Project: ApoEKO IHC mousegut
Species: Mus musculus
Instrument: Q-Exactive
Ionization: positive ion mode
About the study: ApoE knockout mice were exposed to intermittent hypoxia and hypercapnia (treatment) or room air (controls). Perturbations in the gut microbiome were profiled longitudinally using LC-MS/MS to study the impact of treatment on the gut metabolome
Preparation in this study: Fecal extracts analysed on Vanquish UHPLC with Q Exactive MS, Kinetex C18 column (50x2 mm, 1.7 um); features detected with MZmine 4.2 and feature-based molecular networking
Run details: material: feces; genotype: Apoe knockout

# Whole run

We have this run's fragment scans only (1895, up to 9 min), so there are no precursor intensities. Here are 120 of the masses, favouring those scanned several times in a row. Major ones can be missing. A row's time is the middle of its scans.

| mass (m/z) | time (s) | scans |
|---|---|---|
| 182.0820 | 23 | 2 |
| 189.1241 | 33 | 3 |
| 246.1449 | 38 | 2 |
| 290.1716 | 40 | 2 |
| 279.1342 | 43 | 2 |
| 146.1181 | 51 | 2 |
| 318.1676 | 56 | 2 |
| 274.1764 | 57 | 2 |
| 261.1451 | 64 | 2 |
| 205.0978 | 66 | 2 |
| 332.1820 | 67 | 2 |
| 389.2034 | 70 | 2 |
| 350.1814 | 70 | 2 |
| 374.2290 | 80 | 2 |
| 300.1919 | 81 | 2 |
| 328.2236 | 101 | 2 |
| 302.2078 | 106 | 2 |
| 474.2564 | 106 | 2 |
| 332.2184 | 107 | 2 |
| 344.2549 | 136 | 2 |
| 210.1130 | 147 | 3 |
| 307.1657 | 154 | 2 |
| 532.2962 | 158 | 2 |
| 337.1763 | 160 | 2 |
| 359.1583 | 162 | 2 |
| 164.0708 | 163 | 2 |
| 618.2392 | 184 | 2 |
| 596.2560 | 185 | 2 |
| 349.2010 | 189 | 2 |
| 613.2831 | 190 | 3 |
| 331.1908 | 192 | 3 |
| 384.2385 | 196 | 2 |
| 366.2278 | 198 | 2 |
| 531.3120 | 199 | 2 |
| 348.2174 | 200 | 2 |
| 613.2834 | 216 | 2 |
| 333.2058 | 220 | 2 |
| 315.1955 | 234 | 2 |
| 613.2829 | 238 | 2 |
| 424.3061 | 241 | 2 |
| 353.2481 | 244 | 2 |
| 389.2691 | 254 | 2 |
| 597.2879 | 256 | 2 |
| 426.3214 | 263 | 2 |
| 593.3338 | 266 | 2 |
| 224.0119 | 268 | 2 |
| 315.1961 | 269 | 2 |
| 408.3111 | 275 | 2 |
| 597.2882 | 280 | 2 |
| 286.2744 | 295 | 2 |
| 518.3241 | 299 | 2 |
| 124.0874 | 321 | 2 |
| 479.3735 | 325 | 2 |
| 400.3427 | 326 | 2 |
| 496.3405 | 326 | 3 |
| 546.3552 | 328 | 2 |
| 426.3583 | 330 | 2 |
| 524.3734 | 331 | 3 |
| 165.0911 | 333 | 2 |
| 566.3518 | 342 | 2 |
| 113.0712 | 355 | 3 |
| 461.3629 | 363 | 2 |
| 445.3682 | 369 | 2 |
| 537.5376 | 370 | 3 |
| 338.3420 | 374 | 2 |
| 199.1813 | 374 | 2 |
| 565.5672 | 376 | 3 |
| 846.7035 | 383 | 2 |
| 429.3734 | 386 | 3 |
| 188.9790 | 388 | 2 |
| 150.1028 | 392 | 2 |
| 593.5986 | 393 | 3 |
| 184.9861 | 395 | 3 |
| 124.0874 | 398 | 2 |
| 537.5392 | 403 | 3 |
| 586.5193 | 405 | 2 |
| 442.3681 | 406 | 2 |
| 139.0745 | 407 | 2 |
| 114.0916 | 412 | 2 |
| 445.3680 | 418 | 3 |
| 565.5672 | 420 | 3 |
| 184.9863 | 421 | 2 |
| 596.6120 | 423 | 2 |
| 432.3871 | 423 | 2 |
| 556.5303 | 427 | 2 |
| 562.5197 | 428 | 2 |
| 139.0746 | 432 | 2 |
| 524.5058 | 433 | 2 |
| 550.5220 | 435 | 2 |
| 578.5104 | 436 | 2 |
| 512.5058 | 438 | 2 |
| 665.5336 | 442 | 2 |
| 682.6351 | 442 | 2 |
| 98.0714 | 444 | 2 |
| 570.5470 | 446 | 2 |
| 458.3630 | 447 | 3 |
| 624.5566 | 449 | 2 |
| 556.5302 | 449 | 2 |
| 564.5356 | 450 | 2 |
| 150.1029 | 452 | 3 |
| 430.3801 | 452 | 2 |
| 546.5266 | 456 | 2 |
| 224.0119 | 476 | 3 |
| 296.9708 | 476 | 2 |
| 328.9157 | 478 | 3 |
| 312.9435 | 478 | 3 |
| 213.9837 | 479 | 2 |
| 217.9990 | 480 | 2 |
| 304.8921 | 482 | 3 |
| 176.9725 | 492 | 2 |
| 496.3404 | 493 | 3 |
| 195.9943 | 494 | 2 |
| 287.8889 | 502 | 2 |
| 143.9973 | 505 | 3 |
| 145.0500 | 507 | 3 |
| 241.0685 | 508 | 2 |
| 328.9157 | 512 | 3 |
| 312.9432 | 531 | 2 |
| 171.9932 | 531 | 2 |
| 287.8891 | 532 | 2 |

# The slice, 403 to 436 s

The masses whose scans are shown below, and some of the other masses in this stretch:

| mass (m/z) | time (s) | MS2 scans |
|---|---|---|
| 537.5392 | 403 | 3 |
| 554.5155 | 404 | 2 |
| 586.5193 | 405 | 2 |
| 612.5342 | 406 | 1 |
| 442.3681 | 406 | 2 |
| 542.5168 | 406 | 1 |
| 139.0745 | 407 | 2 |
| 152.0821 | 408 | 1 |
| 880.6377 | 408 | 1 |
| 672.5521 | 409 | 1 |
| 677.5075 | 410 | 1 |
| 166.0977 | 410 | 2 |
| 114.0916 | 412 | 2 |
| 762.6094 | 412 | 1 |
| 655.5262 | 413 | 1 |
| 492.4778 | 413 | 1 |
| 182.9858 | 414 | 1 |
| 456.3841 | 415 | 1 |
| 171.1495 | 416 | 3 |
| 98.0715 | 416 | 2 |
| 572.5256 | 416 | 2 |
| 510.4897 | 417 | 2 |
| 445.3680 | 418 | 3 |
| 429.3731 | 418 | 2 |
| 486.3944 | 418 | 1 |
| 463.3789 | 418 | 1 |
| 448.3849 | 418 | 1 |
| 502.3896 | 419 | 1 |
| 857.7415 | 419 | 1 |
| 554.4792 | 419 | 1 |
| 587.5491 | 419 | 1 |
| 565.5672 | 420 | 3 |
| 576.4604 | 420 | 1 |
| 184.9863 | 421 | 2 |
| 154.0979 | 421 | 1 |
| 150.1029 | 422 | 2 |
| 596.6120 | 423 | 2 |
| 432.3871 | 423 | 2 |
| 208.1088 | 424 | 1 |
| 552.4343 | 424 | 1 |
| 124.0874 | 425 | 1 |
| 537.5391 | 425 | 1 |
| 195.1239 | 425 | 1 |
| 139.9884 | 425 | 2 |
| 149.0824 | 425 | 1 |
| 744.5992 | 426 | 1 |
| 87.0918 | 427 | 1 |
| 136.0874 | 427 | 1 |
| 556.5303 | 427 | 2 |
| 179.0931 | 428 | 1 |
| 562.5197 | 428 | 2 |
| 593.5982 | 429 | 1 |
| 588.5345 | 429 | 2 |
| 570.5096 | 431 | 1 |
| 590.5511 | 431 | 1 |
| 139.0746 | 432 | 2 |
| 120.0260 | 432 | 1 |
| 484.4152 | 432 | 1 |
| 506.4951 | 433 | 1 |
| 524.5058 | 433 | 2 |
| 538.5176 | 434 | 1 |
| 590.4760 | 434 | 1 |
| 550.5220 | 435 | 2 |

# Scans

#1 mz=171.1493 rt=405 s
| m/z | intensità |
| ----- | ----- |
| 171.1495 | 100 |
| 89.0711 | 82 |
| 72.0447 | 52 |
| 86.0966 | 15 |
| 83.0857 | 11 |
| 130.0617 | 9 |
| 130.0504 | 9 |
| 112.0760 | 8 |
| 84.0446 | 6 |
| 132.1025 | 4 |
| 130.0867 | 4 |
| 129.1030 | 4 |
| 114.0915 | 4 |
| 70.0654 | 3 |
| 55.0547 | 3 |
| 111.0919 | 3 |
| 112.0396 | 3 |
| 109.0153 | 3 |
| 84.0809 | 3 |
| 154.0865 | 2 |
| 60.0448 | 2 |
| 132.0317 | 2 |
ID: Ion C9H19N2O+, likely [M+H]+ of C9H18N2O; structure open. Estimated probability 0.90.
Peaks:
55.0547 C4H7+
70.0654 C4H8N+
72.0447 C3H6NO+
83.0857 C6H11+
84.0446 C4H6NO+
86.0966 C5H12N+
89.0711 C3H9N2O+
112.0760 C6H10NO+
114.0915 C6H12NO+
129.1030 C6H13N2O+
171.1495 precursor
Ranked candidates for C9H18N2O [M+H]+:
3-Cyclohexyl-1,1-dimethylurea, CN(C)C(=O)NC1CCCCC1: 45%
not listed: 55%

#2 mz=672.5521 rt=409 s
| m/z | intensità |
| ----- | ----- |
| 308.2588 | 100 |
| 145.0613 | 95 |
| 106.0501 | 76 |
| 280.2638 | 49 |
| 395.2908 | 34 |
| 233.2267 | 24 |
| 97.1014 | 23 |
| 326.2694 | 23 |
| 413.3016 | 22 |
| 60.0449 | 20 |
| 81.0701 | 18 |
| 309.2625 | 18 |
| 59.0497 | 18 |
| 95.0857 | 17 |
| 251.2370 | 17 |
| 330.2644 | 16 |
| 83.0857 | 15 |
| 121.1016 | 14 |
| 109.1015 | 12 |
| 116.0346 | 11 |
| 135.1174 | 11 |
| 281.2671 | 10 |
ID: Tentatively CC(C)CCCCCCCCCCCC(=O)OC(CCCCCCCCCCCC(C)C)CC(=O)NCC(=O)NC(CO)C(=O)O or a related isomer (C37H70N2O7, [M+NH4]+). Estimated probability 0.52. Likely class: Carboxylic acids and derivatives.
Peaks:
59.0497 C3H7O+
60.0449 C2H6NO+
81.0701 C6H9+
83.0857 C6H11+
95.0857 C7H11+
97.1014 C7H13+
106.0501 C3H8NO3+
109.1015 C8H13+
116.0346 C4H6NO3+
121.1016 C9H13+
135.1174 C10H15+
145.0613 C5H9N2O3+
233.2267 C17H29+
251.2370 C17H31O+
280.2638 C18H34NO+
308.2588 C19H34NO2+
326.2694 C19H36NO3+
330.2644 C18H36NO4+
413.3016 C22H41N2O5+
Ranked candidates for C37H70N2O7 [M+NH4]+:
CC(C)CCCCCCCCCCCC(=O)OC(CCCCCCCCCCCC(C)C)CC(=O)NCC(=O)NC(CO)C(=O)O: 20%
not listed: 80%

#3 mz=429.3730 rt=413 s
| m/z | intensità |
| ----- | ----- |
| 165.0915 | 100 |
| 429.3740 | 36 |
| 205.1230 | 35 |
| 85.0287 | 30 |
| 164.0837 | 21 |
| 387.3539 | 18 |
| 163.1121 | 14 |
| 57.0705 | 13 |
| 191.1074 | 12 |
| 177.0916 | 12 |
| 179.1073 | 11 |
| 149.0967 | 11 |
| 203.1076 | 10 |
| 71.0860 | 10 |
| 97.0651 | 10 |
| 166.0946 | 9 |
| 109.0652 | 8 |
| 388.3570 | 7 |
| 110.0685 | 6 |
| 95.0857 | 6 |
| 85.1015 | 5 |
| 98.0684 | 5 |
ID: Ion C29H49O2+, likely [M+H]+ of C29H48O2; structure open. Estimated probability 0.73.
Peaks:
57.0705 C4H9+
71.0860 C5H11+
85.0287 C4H5O2+
85.1015 C6H13+
95.0857 C7H11+
97.0651 C6H9O+
109.0652 C7H9O+
149.0967 C10H13O+
163.1121 C11H15O+
164.0837 C10H12O2+•
165.0915 C10H13O2+
177.0916 C11H13O2+
179.1073 C11H15O2+
191.1074 C12H15O2+
203.1076 C13H15O2+
205.1230 C13H17O2+
429.3740 precursor
Ranked candidates:
Cc1c(C)c2c(c(C)c1O)CCC(C)(C=CCC(C)CCCC(C)CCCC(C)C)O2 as [M+H]+: 29%
Cc1c(C)c2c(c(C)c1O)CCC(C)(CCCC(C)CCCC(C)CCCC(C)(C)O)O2 as [M+H-H2O]+: 11%
not listed: 60%

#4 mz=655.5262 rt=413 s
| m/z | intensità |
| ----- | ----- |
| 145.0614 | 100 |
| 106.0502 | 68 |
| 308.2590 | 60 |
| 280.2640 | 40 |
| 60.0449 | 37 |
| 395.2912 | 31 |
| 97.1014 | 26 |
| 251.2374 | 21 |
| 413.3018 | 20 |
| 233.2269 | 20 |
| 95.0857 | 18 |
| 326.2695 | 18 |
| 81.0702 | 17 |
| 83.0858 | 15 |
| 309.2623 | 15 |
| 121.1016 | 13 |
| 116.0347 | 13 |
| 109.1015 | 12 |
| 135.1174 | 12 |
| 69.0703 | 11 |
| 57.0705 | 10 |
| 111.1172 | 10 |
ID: Elutes with scan 2, and the two masses fit one molecule, C37H70N2O7, as [M+NH4]+ there and [M+H]+ here. That would make the ion C37H71N2O7+.
Peaks:
57.0705 C4H9+
60.0449 C2H6NO+
69.0703 C5H9+
81.0702 C6H9+
83.0858 C6H11+
95.0857 C7H11+
97.1014 C7H13+
106.0502 C3H8NO3+
109.1015 C8H13+
111.1172 C8H15+
116.0347 C4H6NO3+
121.1016 C9H13+
135.1174 C10H15+
145.0614 C5H9N2O3+
233.2269 C17H29+
251.2374 C17H31O+
280.2640 C18H34NO+
308.2590 C19H34NO2+
326.2695 C19H36NO3+
395.2912 C22H39N2O4+
413.3018 C22H41N2O5+

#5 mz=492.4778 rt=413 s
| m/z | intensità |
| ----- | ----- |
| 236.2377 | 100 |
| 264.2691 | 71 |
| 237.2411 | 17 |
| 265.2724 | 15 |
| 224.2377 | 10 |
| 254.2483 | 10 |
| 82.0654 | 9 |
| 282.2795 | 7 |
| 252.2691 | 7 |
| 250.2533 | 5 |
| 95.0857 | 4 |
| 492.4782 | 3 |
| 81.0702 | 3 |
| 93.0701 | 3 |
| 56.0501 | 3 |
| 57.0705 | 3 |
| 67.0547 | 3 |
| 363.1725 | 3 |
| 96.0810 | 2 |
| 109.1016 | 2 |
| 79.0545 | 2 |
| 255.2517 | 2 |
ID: Lipid: Cer 32:1;O2 (C32H63NO3, [M+H-H2O]+).
Peaks:
82.0654 C5H8N+
224.2377 C15H30N+
236.2377 C16H30N+
250.2533 C17H32N+
252.2691 C17H34N+
254.2483 C16H32NO+
264.2691 C18H34N+
282.2795 C18H36NO+
492.4782 precursor

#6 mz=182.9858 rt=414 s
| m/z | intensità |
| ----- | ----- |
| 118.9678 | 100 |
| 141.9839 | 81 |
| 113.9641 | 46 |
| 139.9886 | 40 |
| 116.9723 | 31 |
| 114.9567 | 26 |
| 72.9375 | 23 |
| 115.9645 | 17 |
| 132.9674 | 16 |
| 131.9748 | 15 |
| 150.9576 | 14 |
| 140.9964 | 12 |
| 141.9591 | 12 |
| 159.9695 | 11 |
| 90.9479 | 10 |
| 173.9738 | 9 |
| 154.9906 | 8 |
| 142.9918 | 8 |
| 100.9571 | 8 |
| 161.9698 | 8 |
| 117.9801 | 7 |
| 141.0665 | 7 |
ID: Likely inorganic or metal-containing ion. Estimated probability 0.80.

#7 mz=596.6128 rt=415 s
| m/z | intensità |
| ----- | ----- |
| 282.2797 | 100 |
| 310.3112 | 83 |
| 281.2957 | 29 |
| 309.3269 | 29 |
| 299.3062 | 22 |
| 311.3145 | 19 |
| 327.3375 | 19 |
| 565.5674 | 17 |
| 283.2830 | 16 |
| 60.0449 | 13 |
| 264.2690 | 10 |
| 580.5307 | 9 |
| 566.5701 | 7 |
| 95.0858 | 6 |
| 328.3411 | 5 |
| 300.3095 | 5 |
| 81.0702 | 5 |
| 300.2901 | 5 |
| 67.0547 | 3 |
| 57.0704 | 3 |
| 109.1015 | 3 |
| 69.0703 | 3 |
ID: Ion formula probably C37H78N3O2+. Estimated probability 0.53.
Peaks:
60.0449 C2H6NO+
81.0702 C6H9+
95.0858 C7H11+
264.2690 C18H34N+
281.2957 C18H37N2+
282.2797 C18H36NO+
299.3062 C18H39N2O+
300.2901 C18H38NO2+
309.3269 C20H41N2+
310.3112 C20H40NO+
327.3375 C20H43N2O+
565.5674 C36H73N2O2+
Ranked candidates for C37H74N2O2 [M+NH4]+:
N-[2-(heptadecanoylamino)ethyl]octadecanamide, CCCCCCCCCCCCCCCCCC(=O)NCCNC(=O)CCCCCCCCCCCCCCCC: 50%
not listed: 50%

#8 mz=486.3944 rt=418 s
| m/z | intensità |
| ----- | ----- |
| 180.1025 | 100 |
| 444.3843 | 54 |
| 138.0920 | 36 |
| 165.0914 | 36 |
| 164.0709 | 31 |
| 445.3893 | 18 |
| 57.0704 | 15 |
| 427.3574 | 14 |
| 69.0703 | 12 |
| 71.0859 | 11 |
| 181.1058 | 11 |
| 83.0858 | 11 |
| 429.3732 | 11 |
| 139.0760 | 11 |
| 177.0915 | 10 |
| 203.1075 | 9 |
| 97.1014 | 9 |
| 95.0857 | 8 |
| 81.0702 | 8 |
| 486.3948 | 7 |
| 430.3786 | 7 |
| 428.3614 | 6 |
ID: Ion C31H52NO3+, likely [M+H]+ of C31H51NO3; structure open. Estimated probability 0.73.
Peaks:
57.0704 C4H9+
69.0703 C5H9+
71.0859 C5H11+
81.0702 C6H9+
83.0858 C6H11+
95.0857 C7H11+
97.1014 C7H13+
138.0920 C8H12NO+
139.0760 C8H11O2+
164.0709 C9H10NO2+
165.0914 C10H13O2+
177.0915 C11H13O2+
180.1025 C10H14NO2+
203.1075 C13H15O2+
427.3574 C29H47O2+
429.3732 C29H49O2+
444.3843 C29H50NO2+
486.3948 precursor

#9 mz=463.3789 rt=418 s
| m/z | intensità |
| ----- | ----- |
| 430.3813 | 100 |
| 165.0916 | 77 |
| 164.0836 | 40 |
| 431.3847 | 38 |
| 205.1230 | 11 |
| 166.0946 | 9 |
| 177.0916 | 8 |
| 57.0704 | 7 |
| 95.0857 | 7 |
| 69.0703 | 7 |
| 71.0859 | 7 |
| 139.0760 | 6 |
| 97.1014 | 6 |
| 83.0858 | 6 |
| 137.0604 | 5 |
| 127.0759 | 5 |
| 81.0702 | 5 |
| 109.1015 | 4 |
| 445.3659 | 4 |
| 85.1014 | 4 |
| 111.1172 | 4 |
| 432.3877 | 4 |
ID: Composition C29H51O4+; not identified further. This ion alone may not settle the call.

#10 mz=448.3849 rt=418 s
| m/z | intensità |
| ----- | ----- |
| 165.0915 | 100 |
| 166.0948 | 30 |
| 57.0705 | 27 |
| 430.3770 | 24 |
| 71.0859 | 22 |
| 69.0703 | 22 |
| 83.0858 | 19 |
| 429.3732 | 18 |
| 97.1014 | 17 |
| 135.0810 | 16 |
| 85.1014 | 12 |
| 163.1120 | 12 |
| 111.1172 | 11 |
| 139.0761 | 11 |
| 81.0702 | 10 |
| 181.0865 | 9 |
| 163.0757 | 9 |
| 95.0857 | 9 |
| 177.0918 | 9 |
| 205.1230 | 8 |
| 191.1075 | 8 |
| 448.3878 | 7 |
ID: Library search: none. No formula scored well. Low-mass fragments fit 163.1120 C11H15O+, 139.0761 C8H11O2+, 135.0810 C9H11O+, 111.1172 C8H15+, 97.1014 C7H13+, 95.0857 C7H11+, 85.1014 C6H13+, 83.0858 C6H11+, 81.0702 C6H9+, 71.0859 C5H11+, 69.0703 C5H9+, 57.0705 C4H9+.

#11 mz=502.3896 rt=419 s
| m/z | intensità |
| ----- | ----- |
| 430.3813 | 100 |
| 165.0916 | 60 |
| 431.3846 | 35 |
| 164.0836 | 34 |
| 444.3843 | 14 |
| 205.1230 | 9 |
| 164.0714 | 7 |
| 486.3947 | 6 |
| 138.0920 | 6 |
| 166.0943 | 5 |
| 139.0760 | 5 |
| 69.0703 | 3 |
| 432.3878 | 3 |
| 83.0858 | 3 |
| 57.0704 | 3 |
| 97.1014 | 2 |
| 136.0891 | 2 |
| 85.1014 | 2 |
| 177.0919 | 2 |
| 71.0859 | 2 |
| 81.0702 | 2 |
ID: Ion formula probably C31H52NO4+. Estimated probability 0.58.
Peaks:
138.0920 C8H12NO+
139.0760 C8H11O2+
164.0714 C9H10NO2+
164.0836 C10H12O2+•
165.0916 C10H13O2+
205.1230 C13H17O2+
430.3813 C29H50O2+•
444.3843 C29H50NO2+

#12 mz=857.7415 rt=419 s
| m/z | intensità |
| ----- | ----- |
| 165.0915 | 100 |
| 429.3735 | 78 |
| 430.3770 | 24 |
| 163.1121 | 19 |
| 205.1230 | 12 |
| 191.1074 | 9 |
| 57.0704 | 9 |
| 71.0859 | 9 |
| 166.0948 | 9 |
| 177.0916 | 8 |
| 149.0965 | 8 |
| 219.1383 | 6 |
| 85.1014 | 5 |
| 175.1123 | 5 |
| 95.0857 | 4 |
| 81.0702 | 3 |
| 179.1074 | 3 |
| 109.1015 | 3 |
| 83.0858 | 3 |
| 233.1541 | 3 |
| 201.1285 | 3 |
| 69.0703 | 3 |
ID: Comes out with scan 3, and together they fit one molecule, C29H48O2, as [M+H]+ there and [2M+H]+ here. That would make the ion C58H97O4+.
Peaks:
57.0704 C4H9+
71.0859 C5H11+
85.1014 C6H13+
95.0857 C7H11+
149.0965 C10H13O+
163.1121 C11H15O+
165.0915 C10H13O2+
175.1123 C12H15O+
177.0916 C11H13O2+
191.1074 C12H15O2+
205.1230 C13H17O2+
219.1383 C14H19O2+
429.3735 C29H49O2+

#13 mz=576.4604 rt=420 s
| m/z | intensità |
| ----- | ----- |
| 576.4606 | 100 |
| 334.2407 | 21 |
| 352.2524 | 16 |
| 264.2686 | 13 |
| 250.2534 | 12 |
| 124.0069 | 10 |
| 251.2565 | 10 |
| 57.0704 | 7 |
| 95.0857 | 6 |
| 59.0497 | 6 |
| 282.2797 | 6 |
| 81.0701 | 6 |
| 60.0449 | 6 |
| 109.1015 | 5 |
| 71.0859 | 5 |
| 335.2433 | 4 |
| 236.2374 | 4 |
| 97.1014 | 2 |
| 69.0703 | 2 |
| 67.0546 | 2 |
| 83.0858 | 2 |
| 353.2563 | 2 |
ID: Composition C33H63NNaO5+; not identified further. Estimated probability 0.96. Likely class: Carboxylic acids and derivatives. This ion alone may not settle the call.
Peaks:
57.0704 C4H9+
59.0497 C3H7O+
60.0449 C2H6NO+
67.0546 C5H7+
69.0703 C5H9+
71.0859 C5H11+
81.0701 C6H9+
83.0858 C6H11+
95.0857 C7H11+
97.1014 C7H13+
109.1015 C8H13+
236.2374 C16H30N+
250.2534 C17H32N+
264.2686 C18H34N+
282.2797 C18H36NO+
576.4606 precursor

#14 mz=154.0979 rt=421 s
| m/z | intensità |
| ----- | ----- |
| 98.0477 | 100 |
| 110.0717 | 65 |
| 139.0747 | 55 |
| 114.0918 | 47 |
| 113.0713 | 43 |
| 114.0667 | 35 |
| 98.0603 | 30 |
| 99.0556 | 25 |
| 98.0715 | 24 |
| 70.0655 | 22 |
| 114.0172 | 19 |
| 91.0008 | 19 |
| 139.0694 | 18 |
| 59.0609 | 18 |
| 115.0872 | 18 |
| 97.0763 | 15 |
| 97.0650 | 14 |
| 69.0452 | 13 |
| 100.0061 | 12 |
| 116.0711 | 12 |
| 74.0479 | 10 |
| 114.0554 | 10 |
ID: Ion formula probably C7H12N3O+. A better scan would help confirm this. Estimated probability 0.85.
Peaks:
59.0609 C2H7N2+
69.0452 C3H5N2+
70.0655 C4H8N+
97.0650 C6H9O+
97.0763 C5H9N2+
98.0603 C5H8NO+
98.0715 C4H8N3+
99.0556 C4H7N2O+
110.0717 C5H8N3+
113.0713 C5H9N2O+
114.0667 C4H8N3O+
114.0918 C6H12NO+
115.0872 C5H11N2O+
139.0747 C6H9N3O+•

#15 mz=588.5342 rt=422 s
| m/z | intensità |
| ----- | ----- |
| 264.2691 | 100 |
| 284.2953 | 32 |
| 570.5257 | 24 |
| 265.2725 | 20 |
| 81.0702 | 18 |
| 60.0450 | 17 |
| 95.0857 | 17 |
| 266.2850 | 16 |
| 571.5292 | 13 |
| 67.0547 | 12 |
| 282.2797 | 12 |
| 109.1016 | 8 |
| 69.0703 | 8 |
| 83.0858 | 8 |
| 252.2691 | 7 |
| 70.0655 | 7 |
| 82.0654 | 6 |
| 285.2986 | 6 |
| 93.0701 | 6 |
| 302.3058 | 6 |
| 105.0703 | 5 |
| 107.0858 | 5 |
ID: Ion C38H70NO3+, likely [M+H]+ of C38H69NO3; structure open. Estimated probability 0.94. Likely class: Sphingolipids.
Peaks:
60.0450 C2H6NO+
67.0547 C5H7+
69.0703 C5H9+
70.0655 C4H8N+
81.0702 C6H9+
82.0654 C5H8N+
83.0858 C6H11+
93.0701 C7H9+
95.0857 C7H11+
105.0703 C8H9+
107.0858 C8H11+
109.1016 C8H13+
252.2691 C17H34N+
264.2691 C18H34N+
266.2850 C18H36N+
282.2797 C18H36NO+
284.2953 C18H38NO+
302.3058 C18H40NO2+
570.5257 C38H68NO2+

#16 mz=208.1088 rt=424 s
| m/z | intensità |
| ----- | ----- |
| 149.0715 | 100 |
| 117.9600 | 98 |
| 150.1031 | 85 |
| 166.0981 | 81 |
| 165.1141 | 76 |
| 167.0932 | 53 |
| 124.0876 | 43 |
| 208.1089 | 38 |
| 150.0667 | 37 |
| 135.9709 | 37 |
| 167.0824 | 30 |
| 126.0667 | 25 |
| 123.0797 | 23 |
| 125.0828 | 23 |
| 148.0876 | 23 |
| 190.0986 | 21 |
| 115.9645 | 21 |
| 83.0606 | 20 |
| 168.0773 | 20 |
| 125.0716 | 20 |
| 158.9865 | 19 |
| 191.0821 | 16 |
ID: Ion formula probably C10H14N3O2+. The call may need more than this one scan. Estimated probability 0.75.
Peaks:
83.0606 C4H7N2+
123.0797 C6H9N3+•
124.0876 C6H10N3+
125.0716 C6H9N2O+
126.0667 C5H8N3O+
148.0876 C8H10N3+
149.0715 C8H9N2O+
150.0667 C7H8N3O+
150.1031 C8H12N3+
166.0981 C8H12N3O+
167.0824 C8H11N2O2+
168.0773 C7H10N3O2+
190.0986 C10H12N3O+
191.0821 C10H11N2O2+
208.1089 precursor

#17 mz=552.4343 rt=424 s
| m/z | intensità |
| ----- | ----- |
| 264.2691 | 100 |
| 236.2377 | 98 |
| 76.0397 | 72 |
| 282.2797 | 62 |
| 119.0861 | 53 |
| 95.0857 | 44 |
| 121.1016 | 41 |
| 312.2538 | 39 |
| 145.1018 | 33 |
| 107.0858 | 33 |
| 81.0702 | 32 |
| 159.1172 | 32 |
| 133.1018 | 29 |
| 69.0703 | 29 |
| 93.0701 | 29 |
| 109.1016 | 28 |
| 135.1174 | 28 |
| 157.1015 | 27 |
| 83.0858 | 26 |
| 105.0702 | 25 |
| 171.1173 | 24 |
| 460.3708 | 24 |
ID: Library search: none. No formula scored well. Low-mass fragments fit 171.1173 C13H15+, 159.1172 C12H15+, 157.1015 C12H13+, 145.1018 C11H13+, 135.1174 C10H15+, 133.1018 C10H13+, 121.1016 C9H13+, 119.0861 C9H11+, 109.1016 C8H13+, 107.0858 C8H11+, 105.0702 C8H9+, 95.0857 C7H11+, 93.0701 C7H9+, 83.0858 C6H11+, 81.0702 C6H9+, 76.0397 C2H6NO2+, 69.0703 C5H9+.

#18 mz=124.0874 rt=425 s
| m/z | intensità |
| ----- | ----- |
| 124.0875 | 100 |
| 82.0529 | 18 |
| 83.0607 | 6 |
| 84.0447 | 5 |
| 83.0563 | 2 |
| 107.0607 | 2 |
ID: Ion formula probably C6H10N3+. Estimated probability 0.88.
Peaks:
83.0607 C4H7N2+
107.0607 C6H7N2+
124.0875 precursor

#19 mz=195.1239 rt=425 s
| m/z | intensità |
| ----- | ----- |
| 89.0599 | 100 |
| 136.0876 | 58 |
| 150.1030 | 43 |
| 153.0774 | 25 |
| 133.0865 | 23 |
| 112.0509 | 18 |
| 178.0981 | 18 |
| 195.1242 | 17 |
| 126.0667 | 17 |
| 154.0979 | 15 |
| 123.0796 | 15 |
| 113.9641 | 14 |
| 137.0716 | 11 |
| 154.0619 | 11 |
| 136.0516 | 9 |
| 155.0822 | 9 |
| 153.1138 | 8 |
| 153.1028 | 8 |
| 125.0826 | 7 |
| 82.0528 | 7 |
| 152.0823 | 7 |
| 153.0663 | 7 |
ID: Ion formula probably C9H15N4O+. The call may need more than this one scan. Estimated probability 0.80.
Peaks:
112.0509 C4H6N3O+
123.0796 C6H9N3+•
125.0826 C5H9N4+
126.0667 C5H8N3O+
136.0516 C6H6N3O+
136.0876 C7H10N3+
137.0716 C7H9N2O+
150.1030 C8H12N3+
152.0823 C7H10N3O+
153.0774 C6H9N4O+
153.1028 C8H13N2O+
153.1138 C7H13N4+
154.0979 C7H12N3O+
178.0981 C9H12N3O+
195.1242 precursor
Ranked candidates for C9H14N4O [M+H]+:
N#CCCN(CCC#N)CCC(N)=O (in silico): 14%
not listed: 86%

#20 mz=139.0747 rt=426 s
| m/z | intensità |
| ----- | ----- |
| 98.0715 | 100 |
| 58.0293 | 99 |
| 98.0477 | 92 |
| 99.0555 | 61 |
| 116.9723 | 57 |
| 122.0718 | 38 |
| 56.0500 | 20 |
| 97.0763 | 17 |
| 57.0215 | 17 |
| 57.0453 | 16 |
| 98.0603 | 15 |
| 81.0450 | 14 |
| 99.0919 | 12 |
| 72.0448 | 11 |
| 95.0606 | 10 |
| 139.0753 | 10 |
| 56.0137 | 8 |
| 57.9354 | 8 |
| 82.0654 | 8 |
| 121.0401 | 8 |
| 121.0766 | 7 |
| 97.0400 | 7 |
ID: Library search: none. No formula scored well. Low-mass fragments fit 122.0718 C6H8N3+, 99.0555 C4H7N2O+, 98.0715 C4H8N3+, 98.0603 C5H8NO+, 97.0763 C5H9N2+, 97.0400 C4H5N2O+, 95.0606 C5H7N2+, 82.0654 C5H8N+, 81.0450 C4H5N2+, 72.0448 C3H6NO+.

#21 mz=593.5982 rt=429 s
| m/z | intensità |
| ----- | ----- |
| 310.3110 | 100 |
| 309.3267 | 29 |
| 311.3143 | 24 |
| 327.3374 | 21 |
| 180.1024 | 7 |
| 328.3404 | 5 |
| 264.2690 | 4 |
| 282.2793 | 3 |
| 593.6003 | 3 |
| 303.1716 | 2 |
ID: Likely CCCCCCCCCCCCCCCCCC(=O)NCCNC(=O)CCCCCCCCCCCCCCCCC or a close isomer (C38H76N2O2, [M+H]+). Estimated probability 0.75. Likely class: Fatty Acyls.
Peaks:
264.2690 C18H34N+
309.3267 C20H41N2+
310.3110 C20H40NO+
327.3374 C20H43N2O+
593.6003 precursor

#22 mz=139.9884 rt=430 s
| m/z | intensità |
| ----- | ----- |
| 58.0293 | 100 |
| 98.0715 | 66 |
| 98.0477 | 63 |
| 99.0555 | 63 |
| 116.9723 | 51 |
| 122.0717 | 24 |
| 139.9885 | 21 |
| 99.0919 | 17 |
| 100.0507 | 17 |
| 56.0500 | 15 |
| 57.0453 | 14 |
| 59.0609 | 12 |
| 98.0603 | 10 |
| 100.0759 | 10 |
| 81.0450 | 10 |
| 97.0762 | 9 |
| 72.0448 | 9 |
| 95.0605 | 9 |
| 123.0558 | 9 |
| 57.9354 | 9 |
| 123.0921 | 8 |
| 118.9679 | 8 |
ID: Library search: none. No formula scored well.

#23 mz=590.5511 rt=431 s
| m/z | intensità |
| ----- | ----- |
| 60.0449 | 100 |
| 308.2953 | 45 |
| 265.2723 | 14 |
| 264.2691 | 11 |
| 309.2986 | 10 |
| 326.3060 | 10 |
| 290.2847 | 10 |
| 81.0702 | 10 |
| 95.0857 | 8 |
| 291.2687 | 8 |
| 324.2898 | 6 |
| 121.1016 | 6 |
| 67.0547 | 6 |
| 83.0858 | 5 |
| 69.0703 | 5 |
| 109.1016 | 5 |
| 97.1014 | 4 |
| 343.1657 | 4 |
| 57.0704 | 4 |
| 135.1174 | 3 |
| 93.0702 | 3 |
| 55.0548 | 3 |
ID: Ion formula probably C38H72NO3+. Estimated probability 0.57.
Peaks:
60.0449 C2H6NO+
67.0547 C5H7+
69.0703 C5H9+
81.0702 C6H9+
83.0858 C6H11+
95.0857 C7H11+
109.1016 C8H13+
121.1016 C9H13+
264.2691 C18H34N+
290.2847 C20H36N+
291.2687 C20H35O+
308.2953 C20H38NO+
324.2898 C20H38NO2+
326.3060 C20H40NO2+

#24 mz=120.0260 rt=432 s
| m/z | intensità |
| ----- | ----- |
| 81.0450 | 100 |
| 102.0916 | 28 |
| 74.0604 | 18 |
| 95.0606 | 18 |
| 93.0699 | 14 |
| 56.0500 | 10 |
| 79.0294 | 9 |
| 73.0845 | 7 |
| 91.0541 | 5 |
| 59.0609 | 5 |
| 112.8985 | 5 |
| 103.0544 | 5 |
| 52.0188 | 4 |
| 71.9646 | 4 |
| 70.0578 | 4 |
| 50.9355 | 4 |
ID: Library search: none. No formula scored well.

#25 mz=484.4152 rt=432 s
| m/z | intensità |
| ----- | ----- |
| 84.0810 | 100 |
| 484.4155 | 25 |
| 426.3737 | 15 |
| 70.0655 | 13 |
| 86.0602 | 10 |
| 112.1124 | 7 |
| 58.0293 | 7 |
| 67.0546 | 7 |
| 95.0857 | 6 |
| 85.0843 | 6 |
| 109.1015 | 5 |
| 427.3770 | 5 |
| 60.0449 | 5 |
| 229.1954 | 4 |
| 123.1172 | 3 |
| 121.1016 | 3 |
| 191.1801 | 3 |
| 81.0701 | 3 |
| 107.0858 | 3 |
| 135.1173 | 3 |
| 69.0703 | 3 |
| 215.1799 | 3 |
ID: [M+H]+ of C32H53NO2; best candidate, uncertain: CC(=O)OC1CCC2(C)C3=C(CCC2C1(C)C)C1(C)CCC(C(C)CCC2NC2(C)C)C1(C)CC3. Estimated probability 0.55.
Peaks:
58.0293 C2H4NO+
60.0449 C2H6NO+
67.0546 C5H7+
70.0655 C4H8N+
84.0810 C5H10N+
86.0602 C4H8NO+
95.0857 C7H11+
109.1015 C8H13+
112.1124 C7H14N+
426.3737 C29H48NO+
484.4155 precursor
Ranked candidates for C32H53NO2 [M+H]+:
CC(=O)OC1CCC2(C)C3=C(CCC2C1(C)C)C1(C)CCC(C(C)CCC2NC2(C)C)C1(C)CC3: 55%
not listed: 45%

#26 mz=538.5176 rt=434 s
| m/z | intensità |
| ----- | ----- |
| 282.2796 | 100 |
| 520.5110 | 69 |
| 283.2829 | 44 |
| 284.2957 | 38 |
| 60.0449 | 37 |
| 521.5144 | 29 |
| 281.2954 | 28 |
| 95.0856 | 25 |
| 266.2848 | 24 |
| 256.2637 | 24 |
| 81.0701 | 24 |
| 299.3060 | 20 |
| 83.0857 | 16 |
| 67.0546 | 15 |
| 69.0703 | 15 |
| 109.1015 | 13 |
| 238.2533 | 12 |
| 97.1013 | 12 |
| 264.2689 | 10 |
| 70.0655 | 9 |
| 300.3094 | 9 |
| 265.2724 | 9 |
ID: Ion C34H68NO3+, likely [M+H]+ of C34H67NO3; structure open. A better scan would help confirm this. Estimated probability 0.71.
Peaks:
60.0449 C2H6NO+
67.0546 C5H7+
69.0703 C5H9+
70.0655 C4H8N+
81.0701 C6H9+
83.0857 C6H11+
95.0856 C7H11+
97.1013 C7H13+
109.1015 C8H13+
238.2533 C16H32N+
256.2637 C16H34NO+
264.2689 C18H34N+
266.2848 C18H36N+
282.2796 C18H36NO+
284.2957 C18H38NO+
520.5110 C34H66NO2+

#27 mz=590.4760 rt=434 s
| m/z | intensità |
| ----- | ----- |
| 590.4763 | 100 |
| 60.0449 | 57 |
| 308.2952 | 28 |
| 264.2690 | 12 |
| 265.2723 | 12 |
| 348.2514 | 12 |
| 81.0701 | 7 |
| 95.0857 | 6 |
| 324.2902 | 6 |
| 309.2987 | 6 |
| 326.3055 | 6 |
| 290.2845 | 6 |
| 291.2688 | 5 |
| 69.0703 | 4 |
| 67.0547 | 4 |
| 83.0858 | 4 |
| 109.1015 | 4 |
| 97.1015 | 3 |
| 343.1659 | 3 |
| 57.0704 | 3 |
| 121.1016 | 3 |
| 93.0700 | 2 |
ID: Tentatively CC(C)CCCCCCCCCCCC(=O)OC(CCCCCCCCCCCC(C)C)CC(=O)NCC(=O)O or a related isomer (C34H65NO5, [M+Na]+). Estimated probability 0.51. Likely class: Carboxylic acids and derivatives. This ion alone may not settle the call.
Peaks:
57.0704 C4H9+
60.0449 C2H6NO+
67.0547 C5H7+
69.0703 C5H9+
81.0701 C6H9+
83.0858 C6H11+
93.0700 C7H9+
95.0857 C7H11+
97.1015 C7H13+
109.1015 C8H13+
121.1016 C9H13+
264.2690 C18H34N+
290.2845 C20H36N+
291.2688 C20H35O+
308.2952 C20H38NO+
324.2902 C20H38NO2+
326.3055 C20H40NO2+
348.2514 C19H35NNaO3+
590.4763 precursor

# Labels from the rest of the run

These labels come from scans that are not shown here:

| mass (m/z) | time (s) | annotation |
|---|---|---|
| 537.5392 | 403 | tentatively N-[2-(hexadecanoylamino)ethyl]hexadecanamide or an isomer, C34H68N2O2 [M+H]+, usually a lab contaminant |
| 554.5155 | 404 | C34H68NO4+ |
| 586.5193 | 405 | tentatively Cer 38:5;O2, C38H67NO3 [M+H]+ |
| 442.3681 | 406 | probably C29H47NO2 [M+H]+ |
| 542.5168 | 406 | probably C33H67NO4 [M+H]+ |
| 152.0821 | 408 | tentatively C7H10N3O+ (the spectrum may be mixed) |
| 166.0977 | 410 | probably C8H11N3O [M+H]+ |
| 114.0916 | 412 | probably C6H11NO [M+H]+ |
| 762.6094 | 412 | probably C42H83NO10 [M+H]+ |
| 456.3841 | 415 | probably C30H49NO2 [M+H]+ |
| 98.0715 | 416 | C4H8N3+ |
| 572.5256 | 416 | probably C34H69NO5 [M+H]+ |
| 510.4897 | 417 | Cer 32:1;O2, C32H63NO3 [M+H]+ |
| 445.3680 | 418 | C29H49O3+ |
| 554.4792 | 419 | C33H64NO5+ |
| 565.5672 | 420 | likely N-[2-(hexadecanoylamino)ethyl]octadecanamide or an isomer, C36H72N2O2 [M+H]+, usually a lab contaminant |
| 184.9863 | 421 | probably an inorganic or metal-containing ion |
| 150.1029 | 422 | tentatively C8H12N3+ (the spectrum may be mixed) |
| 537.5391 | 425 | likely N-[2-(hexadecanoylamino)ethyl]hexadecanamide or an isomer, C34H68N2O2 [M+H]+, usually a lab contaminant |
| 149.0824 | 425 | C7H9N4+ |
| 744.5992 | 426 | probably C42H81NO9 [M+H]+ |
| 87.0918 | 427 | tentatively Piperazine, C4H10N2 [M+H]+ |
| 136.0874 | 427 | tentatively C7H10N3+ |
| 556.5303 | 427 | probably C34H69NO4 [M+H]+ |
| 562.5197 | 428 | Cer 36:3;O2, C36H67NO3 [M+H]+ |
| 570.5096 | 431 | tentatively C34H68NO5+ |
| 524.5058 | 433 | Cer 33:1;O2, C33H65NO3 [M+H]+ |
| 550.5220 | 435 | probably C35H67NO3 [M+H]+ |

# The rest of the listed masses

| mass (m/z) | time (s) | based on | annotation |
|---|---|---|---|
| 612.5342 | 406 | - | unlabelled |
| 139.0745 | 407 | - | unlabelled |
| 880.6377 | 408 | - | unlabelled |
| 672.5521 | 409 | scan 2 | tentatively CC(C)CCCCCCCCCCCC(=O)OC(CCCCCCCCCCCC(C)C)CC(=O)NCC(=O)NC(CO)C(=O)O or an isomer, C37H70N2O7 [M+NH4]+ |
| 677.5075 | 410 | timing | probably [M+Na]+ of the molecule that gives 672.5521 (C37H70N2O7) |
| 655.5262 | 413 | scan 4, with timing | probably [M+H]+ of the molecule that gives 672.5521 (C37H70N2O7) |
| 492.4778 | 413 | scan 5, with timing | probably [M+H-H2O]+ of the molecule that gives 510.4897 (Cer 32:1;O2) |
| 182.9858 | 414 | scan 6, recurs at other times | probably an inorganic or metal-containing ion (perhaps background, or a peak's tail) |
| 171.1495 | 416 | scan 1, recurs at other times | probably C9H18N2O [M+H]+ (perhaps background, or a peak's tail) |
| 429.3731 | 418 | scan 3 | probably C29H48O2 [M+H]+ |
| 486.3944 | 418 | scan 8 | probably C31H51NO3 [M+H]+ |
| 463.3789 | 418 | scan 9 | probably C29H51O4+ |
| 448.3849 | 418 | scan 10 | unlabelled |
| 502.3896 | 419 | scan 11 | tentatively C31H52NO4+ |
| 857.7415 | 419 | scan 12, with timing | probably [2M+H]+ of the molecule that gives 429.3731 (C29H48O2) |
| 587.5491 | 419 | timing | probably [M+Na]+ of the molecule that gives 565.5672 (likely N-[2-(hexadecanoylamino)ethyl]octadecanamide or an isomer), usually a lab contaminant |
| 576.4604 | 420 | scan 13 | probably C33H63NNaO5+ |
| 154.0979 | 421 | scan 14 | tentatively C7H12N3O+ |
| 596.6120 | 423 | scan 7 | tentatively C37H78N3O2+ |
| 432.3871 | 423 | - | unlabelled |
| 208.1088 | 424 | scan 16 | tentatively C10H14N3O2+ |
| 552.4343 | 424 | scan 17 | unlabelled |
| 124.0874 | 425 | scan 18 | tentatively C6H10N3+ |
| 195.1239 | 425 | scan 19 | tentatively C9H15N4O+ |
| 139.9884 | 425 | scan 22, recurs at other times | unlabelled (perhaps background, or a peak's tail) |
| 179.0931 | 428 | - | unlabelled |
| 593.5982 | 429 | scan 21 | likely CCCCCCCCCCCCCCCCCC(=O)NCCNC(=O)CCCCCCCCCCCCCCCCC or an isomer, C38H76N2O2 [M+H]+, usually a lab contaminant |
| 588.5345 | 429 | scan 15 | probably C38H69NO3 [M+H]+ |
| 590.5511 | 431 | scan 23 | tentatively C38H72NO3+ |
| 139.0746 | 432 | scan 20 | unlabelled |
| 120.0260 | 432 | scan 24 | unlabelled |
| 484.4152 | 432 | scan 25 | tentatively CC(=O)OC1CCC2(C)C3=C(CCC2C1(C)C)C1(C)CCC(C(C)CCC2NC2(C)C)C1(C)CC3, C32H53NO2 [M+H]+ |
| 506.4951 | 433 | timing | probably [M+H-H2O]+ of the molecule that gives 524.5058 (Cer 33:1;O2) |
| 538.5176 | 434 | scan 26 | probably C34H67NO3 [M+H]+ |
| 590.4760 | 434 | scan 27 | tentatively CC(C)CCCCCCCCCCCC(=O)OC(CCCCCCCCCCCC(C)C)CC(=O)NCC(=O)O or an isomer, C34H65NO5 [M+Na]+ |

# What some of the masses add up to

- At 409 s, 3 masses probably come from one molecule, tentatively CC(C)CCCCCCCCCCCC(=O)OC(CCCCCCCCCCCC(C)C)CC(=O)NCC(=O)NC(CO)C(=O)O or an isomer (C37H70N2O7): 672.5521 [M+NH4]+, 655.5262 [M+H]+ and 677.5075 [M+Na]+.
- At 417 s, 2 masses probably come from one molecule, Cer 32:1;O2 (C32H63NO3): 510.4897 [M+H]+ and 492.4778 [M+H-H2O]+.
- At 418 s, 2 masses probably come from one molecule, C29H48O2: 429.3731 [M+H]+ and 857.7415 [2M+H]+.
- At 420 s, 2 masses probably come from one molecule, likely N-[2-(hexadecanoylamino)ethyl]octadecanamide or an isomer (C36H72N2O2), usually a lab contaminant: 565.5672 [M+H]+ and 587.5491 [M+Na]+.
- At 433 s, 2 masses probably come from one molecule, Cer 33:1;O2 (C33H65NO3): 524.5058 [M+H]+ and 506.4951 [M+H-H2O]+.